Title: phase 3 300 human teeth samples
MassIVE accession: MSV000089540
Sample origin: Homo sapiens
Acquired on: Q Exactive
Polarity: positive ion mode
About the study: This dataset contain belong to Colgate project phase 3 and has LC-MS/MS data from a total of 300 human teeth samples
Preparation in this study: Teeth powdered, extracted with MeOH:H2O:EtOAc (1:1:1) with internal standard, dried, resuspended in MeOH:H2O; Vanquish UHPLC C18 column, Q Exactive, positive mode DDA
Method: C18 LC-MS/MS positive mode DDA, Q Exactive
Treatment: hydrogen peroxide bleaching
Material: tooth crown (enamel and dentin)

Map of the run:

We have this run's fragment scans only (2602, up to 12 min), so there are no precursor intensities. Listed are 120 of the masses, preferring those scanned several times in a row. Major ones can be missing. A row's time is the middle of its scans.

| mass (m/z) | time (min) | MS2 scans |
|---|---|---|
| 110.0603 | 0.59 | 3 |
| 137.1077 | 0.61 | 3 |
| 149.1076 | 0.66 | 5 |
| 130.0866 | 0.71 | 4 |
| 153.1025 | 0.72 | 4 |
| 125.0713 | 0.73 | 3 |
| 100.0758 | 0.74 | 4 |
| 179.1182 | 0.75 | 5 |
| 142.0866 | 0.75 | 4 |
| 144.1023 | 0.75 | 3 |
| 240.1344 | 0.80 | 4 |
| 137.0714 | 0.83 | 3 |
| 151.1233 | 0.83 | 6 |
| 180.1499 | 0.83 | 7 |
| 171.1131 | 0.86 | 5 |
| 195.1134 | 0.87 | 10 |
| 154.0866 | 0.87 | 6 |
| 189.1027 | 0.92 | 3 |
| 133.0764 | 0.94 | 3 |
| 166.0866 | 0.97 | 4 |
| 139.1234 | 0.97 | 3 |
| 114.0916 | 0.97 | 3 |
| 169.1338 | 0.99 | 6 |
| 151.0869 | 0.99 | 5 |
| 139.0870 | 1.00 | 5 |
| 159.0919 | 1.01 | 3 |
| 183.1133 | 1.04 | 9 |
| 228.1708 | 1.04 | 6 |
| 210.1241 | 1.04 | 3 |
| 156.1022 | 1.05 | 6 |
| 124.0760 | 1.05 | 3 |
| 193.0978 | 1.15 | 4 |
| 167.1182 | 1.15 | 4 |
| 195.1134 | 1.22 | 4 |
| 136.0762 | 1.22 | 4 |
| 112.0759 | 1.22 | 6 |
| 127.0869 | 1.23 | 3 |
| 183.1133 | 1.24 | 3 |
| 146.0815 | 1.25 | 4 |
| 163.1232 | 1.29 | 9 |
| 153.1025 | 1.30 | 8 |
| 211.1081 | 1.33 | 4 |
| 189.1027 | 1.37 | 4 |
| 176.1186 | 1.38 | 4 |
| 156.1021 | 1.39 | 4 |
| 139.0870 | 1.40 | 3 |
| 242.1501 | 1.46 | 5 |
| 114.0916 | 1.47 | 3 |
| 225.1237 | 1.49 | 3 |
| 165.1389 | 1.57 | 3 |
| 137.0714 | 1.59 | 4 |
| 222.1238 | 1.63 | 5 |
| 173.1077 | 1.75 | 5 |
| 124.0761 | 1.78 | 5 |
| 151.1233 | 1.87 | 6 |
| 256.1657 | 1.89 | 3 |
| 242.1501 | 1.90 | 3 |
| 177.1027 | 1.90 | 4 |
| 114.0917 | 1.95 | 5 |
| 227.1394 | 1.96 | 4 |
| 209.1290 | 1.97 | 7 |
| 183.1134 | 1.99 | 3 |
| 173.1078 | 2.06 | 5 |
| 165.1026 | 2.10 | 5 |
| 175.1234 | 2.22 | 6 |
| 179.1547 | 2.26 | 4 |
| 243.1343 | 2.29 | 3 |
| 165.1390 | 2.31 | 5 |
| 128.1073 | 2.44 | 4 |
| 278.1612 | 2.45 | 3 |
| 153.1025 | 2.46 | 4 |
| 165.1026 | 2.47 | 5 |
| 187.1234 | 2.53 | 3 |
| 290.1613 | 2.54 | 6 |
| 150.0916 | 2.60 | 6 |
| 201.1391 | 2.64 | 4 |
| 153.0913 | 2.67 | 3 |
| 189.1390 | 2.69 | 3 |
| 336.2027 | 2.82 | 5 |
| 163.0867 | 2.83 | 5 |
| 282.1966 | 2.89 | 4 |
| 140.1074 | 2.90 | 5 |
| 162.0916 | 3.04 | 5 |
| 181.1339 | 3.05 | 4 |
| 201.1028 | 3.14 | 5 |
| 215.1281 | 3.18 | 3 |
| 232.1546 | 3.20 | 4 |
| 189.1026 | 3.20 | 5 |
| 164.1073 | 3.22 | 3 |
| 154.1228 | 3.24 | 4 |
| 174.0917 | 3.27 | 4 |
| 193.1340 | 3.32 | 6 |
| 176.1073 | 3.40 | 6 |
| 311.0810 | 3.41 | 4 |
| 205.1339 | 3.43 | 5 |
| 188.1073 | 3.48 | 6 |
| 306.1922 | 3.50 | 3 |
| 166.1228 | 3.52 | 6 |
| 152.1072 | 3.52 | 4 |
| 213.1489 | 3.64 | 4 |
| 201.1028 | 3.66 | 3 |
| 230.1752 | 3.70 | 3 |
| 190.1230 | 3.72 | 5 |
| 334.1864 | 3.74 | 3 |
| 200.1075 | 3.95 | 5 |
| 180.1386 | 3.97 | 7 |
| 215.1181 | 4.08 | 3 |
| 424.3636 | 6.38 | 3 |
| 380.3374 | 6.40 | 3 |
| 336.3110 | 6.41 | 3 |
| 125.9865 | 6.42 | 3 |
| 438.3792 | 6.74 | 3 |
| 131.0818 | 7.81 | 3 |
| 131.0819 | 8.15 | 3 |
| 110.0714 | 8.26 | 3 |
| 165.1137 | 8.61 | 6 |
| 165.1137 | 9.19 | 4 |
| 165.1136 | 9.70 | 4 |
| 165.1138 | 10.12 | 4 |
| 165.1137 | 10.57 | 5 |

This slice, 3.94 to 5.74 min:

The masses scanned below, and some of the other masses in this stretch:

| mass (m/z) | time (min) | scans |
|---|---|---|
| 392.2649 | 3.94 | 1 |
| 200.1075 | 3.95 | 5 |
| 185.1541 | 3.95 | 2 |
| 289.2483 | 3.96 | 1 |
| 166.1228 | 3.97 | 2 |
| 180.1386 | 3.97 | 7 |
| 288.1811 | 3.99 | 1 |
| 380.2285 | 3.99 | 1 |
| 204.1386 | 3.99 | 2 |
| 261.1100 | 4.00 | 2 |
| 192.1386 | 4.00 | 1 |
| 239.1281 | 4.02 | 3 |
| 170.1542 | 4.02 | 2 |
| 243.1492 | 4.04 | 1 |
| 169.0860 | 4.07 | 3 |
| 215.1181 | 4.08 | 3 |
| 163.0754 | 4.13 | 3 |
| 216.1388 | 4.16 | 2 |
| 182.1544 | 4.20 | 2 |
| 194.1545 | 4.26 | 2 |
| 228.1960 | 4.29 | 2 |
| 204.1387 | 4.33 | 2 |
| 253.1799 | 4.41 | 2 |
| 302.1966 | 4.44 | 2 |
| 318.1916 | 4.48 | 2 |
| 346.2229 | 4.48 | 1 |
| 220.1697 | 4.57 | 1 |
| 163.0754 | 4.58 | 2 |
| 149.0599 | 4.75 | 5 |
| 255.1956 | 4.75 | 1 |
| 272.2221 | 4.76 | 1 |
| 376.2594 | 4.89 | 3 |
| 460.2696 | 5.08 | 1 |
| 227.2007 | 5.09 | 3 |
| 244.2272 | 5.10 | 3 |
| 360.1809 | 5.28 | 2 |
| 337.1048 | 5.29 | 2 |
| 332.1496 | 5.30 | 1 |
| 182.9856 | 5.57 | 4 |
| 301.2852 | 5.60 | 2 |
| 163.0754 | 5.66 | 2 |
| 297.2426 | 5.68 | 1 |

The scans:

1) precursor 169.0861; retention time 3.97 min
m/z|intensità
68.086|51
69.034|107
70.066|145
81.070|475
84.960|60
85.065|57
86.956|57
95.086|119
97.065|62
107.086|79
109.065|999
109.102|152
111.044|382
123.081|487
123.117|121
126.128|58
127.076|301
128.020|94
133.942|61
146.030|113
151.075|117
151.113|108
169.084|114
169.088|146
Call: Level 4: C9H13O3+.
Annotated peaks:
69.034 = C4H5O+
81.070 = C6H9+
85.065 = C5H9O+
95.086 = C7H11+
97.065 = C6H9O+
107.086 = C8H11+
109.065 = C7H9O+
111.044 = C6H7O2+
123.081 = C8H11O+
127.076 = C7H11O2+
151.075 = C9H11O2+
169.088 = C9H13O3+ precursor

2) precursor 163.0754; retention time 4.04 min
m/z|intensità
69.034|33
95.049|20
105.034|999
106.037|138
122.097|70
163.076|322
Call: The ion is C10H11O2+. May be an in-source fragment. Confidence 1.00.
Annotated peaks:
105.034 = C7H5O+
163.076 = C10H11O2+ precursor

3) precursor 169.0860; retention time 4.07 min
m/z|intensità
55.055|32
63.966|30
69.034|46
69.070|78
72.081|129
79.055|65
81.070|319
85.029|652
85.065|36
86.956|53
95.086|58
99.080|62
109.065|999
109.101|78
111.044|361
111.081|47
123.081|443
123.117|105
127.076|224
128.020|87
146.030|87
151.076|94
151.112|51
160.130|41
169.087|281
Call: The ion is C9H13O3+. Confidence 1.00.
Annotated peaks:
69.034 = C4H5O+
69.070 = C5H9+
79.055 = C6H7+
81.070 = C6H9+
85.029 = C4H5O2+
95.086 = C7H11+
99.080 = C6H11O+
109.065 = C7H9O+
111.044 = C6H7O2+
111.081 = C7H11O+
123.081 = C8H11O+
127.076 = C7H11O2+
151.076 = C9H11O2+
169.087 = C9H13O3+ precursor

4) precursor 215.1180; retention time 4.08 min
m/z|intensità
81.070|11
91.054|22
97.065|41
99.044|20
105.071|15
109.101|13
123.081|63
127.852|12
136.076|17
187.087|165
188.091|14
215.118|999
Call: Ion C13H15N2O+, likely [M+H]+ of C13H14N2O; structure open. Confidence 0.85.
Annotated peaks:
81.070 = C6H9+
91.054 = C7H7+
97.065 = C6H9O+
105.071 = C8H9+
123.081 = C8H11O+
136.076 = C8H10NO+
187.087 = C11H11N2O+
215.118 = C13H15N2O+ precursor

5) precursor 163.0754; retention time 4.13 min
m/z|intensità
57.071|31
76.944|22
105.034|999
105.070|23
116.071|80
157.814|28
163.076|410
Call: The ion is C10H11O2+. Confidence 1.00.
Possible structures for C10H10O2 [M+H]+ (probability):
48% Benzoylacetone, CC(=O)CC(=O)c1ccccc1
10% Allyl benzoate, C=CCOC(=O)c1ccccc1
42% not listed
Annotated peaks:
105.034 = C7H5O+
163.076 = C10H11O2+ precursor

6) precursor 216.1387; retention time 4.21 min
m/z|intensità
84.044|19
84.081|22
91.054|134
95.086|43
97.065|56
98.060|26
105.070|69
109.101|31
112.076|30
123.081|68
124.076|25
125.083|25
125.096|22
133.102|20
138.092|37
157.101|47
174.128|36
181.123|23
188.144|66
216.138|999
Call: Ion C14H18NO+, likely [M+H]+ of C14H17NO; structure open. Confidence 0.75.
Annotated peaks:
84.044 = C4H6NO+
84.081 = C5H10N+
91.054 = C7H7+
95.086 = C7H11+
97.065 = C6H9O+
98.060 = C5H8NO+
105.070 = C8H9+
109.101 = C8H13+
112.076 = C6H10NO+
123.081 = C8H11O+
124.076 = C7H10NO+
125.096 = C8H13O+
133.102 = C10H13+
138.092 = C8H12NO+
157.101 = C12H13+
174.128 = C12H16N+
188.144 = C13H18N+
216.138 = C14H18NO+ precursor

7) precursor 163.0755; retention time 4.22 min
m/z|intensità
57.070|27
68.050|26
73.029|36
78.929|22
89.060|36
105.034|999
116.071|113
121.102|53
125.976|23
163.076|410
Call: The ion is C10H11O2+. Confidence 1.00.
Possible structures for C10H10O2 [M+H]+ (probability):
48% Benzoylacetone, CC(=O)CC(=O)c1ccccc1
10% Allyl benzoate, C=CCOC(=O)c1ccccc1
42% not listed
Annotated peaks:
105.034 = C7H5O+
163.076 = C10H11O2+ precursor

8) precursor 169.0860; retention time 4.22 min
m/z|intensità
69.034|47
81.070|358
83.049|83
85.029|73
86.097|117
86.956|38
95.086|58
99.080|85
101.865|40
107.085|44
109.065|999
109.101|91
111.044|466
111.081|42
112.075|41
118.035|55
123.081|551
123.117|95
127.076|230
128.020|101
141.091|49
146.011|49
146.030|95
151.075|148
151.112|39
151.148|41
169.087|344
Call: Level 4: C9H13O3+.
Annotated peaks:
69.034 = C4H5O+
81.070 = C6H9+
83.049 = C5H7O+
85.029 = C4H5O2+
95.086 = C7H11+
99.080 = C6H11O+
107.085 = C8H11+
109.065 = C7H9O+
111.044 = C6H7O2+
111.081 = C7H11O+
123.081 = C8H11O+
127.076 = C7H11O2+
141.091 = C8H13O2+
151.075 = C9H11O2+
169.087 = C9H13O3+ precursor

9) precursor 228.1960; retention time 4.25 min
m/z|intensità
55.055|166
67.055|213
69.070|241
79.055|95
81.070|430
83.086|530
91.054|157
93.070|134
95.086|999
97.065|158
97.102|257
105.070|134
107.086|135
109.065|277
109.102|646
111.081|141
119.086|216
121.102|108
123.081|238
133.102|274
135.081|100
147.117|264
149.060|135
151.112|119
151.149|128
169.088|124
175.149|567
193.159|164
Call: The ion is C13H26NO2+. Confidence 1.00. Likely class: Fatty Acyls.
Annotated peaks:
55.055 = C4H7+
67.055 = C5H7+
69.070 = C5H9+
79.055 = C6H7+
81.070 = C6H9+
83.086 = C6H11+
91.054 = C7H7+
93.070 = C7H9+
95.086 = C7H11+
97.065 = C6H9O+
97.102 = C7H13+
105.070 = C8H9+
107.086 = C8H11+
109.065 = C7H9O+
109.102 = C8H13+
111.081 = C7H11O+
119.086 = C9H11+
121.102 = C9H13+
123.081 = C8H11O+
133.102 = C10H13+
147.117 = C11H15+
151.112 = C10H15O+
151.149 = C11H19+
175.149 = C13H19+
193.159 = C13H21O+

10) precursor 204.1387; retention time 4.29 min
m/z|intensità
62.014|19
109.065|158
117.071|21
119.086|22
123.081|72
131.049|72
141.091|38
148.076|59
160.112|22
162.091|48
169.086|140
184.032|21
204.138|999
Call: The ion is C13H18NO+. Confidence 0.98.
Annotated peaks:
109.065 = C7H9O+
119.086 = C9H11+
123.081 = C8H11O+
131.049 = C9H7O+
148.076 = C9H10NO+
160.112 = C11H14N+
162.091 = C10H12NO+
204.138 = C13H18NO+ precursor

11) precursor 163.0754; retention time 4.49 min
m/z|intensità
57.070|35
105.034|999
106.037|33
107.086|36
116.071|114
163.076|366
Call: The ion is C10H11O2+. Confidence 1.00.
Possible structures for C10H10O2 [M+H]+ (probability):
48% Benzoylacetone, CC(=O)CC(=O)c1ccccc1
10% Allyl benzoate, C=CCOC(=O)c1ccccc1
42% not listed
Annotated peaks:
105.034 = C7H5O+
163.076 = C10H11O2+ precursor

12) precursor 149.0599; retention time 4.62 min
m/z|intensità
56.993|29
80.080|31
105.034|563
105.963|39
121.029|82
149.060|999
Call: Ion C9H9O2+, likely [M+H]+ of C9H8O2; structure open. Confidence 0.91.
Annotated peaks:
105.034 = C7H5O+
121.029 = C7H5O2+
149.060 = C9H9O2+ precursor

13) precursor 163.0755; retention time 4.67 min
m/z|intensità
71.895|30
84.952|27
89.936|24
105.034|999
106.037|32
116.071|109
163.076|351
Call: The ion is C10H11O2+. Confidence 1.00.
Possible structures for C10H10O2 [M+H]+ (probability):
48% Benzoylacetone, CC(=O)CC(=O)c1ccccc1
10% Allyl benzoate, C=CCOC(=O)c1ccccc1
42% not listed
Annotated peaks:
105.034 = C7H5O+
163.076 = C10H11O2+ precursor

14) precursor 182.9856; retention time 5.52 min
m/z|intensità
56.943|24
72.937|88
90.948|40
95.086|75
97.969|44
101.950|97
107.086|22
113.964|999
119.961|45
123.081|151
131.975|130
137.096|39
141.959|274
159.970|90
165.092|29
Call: Likely inorganic or metal-containing ion. Confidence 0.80.

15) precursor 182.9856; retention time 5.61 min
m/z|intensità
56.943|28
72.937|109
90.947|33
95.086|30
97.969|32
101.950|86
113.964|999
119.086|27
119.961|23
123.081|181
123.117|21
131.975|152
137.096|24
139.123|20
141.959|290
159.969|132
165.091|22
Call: Likely inorganic or metal-containing ion. Confidence 0.80.

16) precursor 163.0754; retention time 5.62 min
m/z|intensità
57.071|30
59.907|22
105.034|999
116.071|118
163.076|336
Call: Ion C10H11O2+, likely [M+H]+ of C10H10O2; structure open. Confidence 0.88.
Possible structures for C10H10O2 [M+H]+ (probability):
25% Allyl benzoate, C=CCOC(=O)c1ccccc1
11% 1-hexa-1,3,5-triynoxybutan-2-ol, C#CC#CC#COCC(O)CC
8% 1-(7-methoxycyclohepta-1,3,4,6-tetraen-1-yl)ethanone, COC1=CC=C=CC=C1C(C)=O
56% not listed
Annotated peaks:
105.034 = C7H5O+
163.076 = C10H11O2+ precursor

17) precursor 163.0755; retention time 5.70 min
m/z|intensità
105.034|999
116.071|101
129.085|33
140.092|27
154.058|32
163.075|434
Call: Ion C10H11O2+, likely [M+H]+ of C10H10O2; structure open. Confidence 0.86.
Possible structures for C10H10O2 [M+H]+ (probability):
25% Allyl benzoate, C=CCOC(=O)c1ccccc1
9% Benzoylacetone, CC(=O)CC(=O)c1ccccc1
3% 1-(7-methoxycyclohepta-1,3,4,6-tetraen-1-yl)ethanone, COC1=CC=C=CC=C1C(C)=O
63% not listed
Annotated peaks:
105.034 = C7H5O+
163.075 = C10H11O2+ precursor

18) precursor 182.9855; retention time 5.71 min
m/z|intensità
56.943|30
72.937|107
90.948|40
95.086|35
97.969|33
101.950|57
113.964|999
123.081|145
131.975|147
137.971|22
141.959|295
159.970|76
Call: Likely inorganic or metal-containing ion. Confidence 0.80.

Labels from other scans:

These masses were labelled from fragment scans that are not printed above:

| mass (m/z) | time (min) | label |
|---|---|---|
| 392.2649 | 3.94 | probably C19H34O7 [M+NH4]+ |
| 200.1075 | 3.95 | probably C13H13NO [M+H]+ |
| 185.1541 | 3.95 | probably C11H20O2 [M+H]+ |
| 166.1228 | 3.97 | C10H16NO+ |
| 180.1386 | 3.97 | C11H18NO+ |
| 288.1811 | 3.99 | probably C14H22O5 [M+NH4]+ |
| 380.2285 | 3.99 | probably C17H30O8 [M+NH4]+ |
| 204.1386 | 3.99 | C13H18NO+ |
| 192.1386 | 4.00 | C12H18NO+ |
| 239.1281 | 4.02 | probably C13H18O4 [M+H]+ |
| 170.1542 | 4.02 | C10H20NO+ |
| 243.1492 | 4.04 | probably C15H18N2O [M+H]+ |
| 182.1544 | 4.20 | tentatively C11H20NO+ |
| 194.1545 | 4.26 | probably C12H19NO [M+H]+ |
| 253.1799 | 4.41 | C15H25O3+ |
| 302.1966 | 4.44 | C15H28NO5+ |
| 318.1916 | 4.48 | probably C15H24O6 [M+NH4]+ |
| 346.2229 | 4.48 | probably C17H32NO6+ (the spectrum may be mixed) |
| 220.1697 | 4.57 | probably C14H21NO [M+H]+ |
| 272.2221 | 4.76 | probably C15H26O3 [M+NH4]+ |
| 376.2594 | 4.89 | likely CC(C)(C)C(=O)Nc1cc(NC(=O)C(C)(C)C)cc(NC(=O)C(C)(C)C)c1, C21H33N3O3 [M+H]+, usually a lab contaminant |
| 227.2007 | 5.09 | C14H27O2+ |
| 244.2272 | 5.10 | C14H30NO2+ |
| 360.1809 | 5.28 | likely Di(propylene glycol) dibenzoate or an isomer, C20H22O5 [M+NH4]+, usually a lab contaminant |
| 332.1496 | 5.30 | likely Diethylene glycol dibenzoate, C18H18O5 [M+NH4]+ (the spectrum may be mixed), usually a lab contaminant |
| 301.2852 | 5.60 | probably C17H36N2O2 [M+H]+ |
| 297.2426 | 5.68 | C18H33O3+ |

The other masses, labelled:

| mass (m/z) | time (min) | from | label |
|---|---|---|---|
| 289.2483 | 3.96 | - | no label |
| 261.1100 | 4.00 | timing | probably [M+Na]+ of the molecule that gives 239.1281 (C13H18O4) |
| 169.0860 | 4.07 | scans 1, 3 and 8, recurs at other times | C9H13O3+ (perhaps background, or a peak's tail) |
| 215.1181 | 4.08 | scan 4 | probably C13H14N2O [M+H]+ |
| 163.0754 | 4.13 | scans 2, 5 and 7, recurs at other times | C10H11O2+ (perhaps background, or a peak's tail) |
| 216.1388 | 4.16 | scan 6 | probably C14H17NO [M+H]+ |
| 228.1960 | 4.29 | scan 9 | C13H26NO2+ |
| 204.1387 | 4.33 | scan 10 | C13H18NO+ |
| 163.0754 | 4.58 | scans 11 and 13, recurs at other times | C10H11O2+ (perhaps background, or a peak's tail) |
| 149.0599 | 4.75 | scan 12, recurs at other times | probably C9H8O2 [M+H]+ (perhaps background, or a peak's tail) |
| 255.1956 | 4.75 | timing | probably [M+H]+ of the molecule that gives 272.2221 (C15H26O3) |
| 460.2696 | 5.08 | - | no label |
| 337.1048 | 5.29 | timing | probably [M+Na]+ of the molecule that gives 332.1496 (likely Diethylene glycol dibenzoate), usually a lab contaminant |
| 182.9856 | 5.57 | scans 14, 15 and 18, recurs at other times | probably an inorganic or metal-containing ion (perhaps background, or a peak's tail) |
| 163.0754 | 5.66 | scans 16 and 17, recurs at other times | probably C10H10O2 [M+H]+ (perhaps background, or a peak's tail) |

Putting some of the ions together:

- At 4.02 min, 2 masses probably come from one molecule, C13H18O4: 239.1281 [M+H]+ and 261.1100 [M+Na]+.
- At 4.76 min, 2 masses probably come from one molecule, C15H26O3: 272.2221 [M+NH4]+ and 255.1956 [M+H]+.
- At 5.30 min, 2 masses probably come from one molecule, likely Diethylene glycol dibenzoate (C18H18O5), usually a lab contaminant: 332.1496 [M+NH4]+ and 337.1048 [M+Na]+.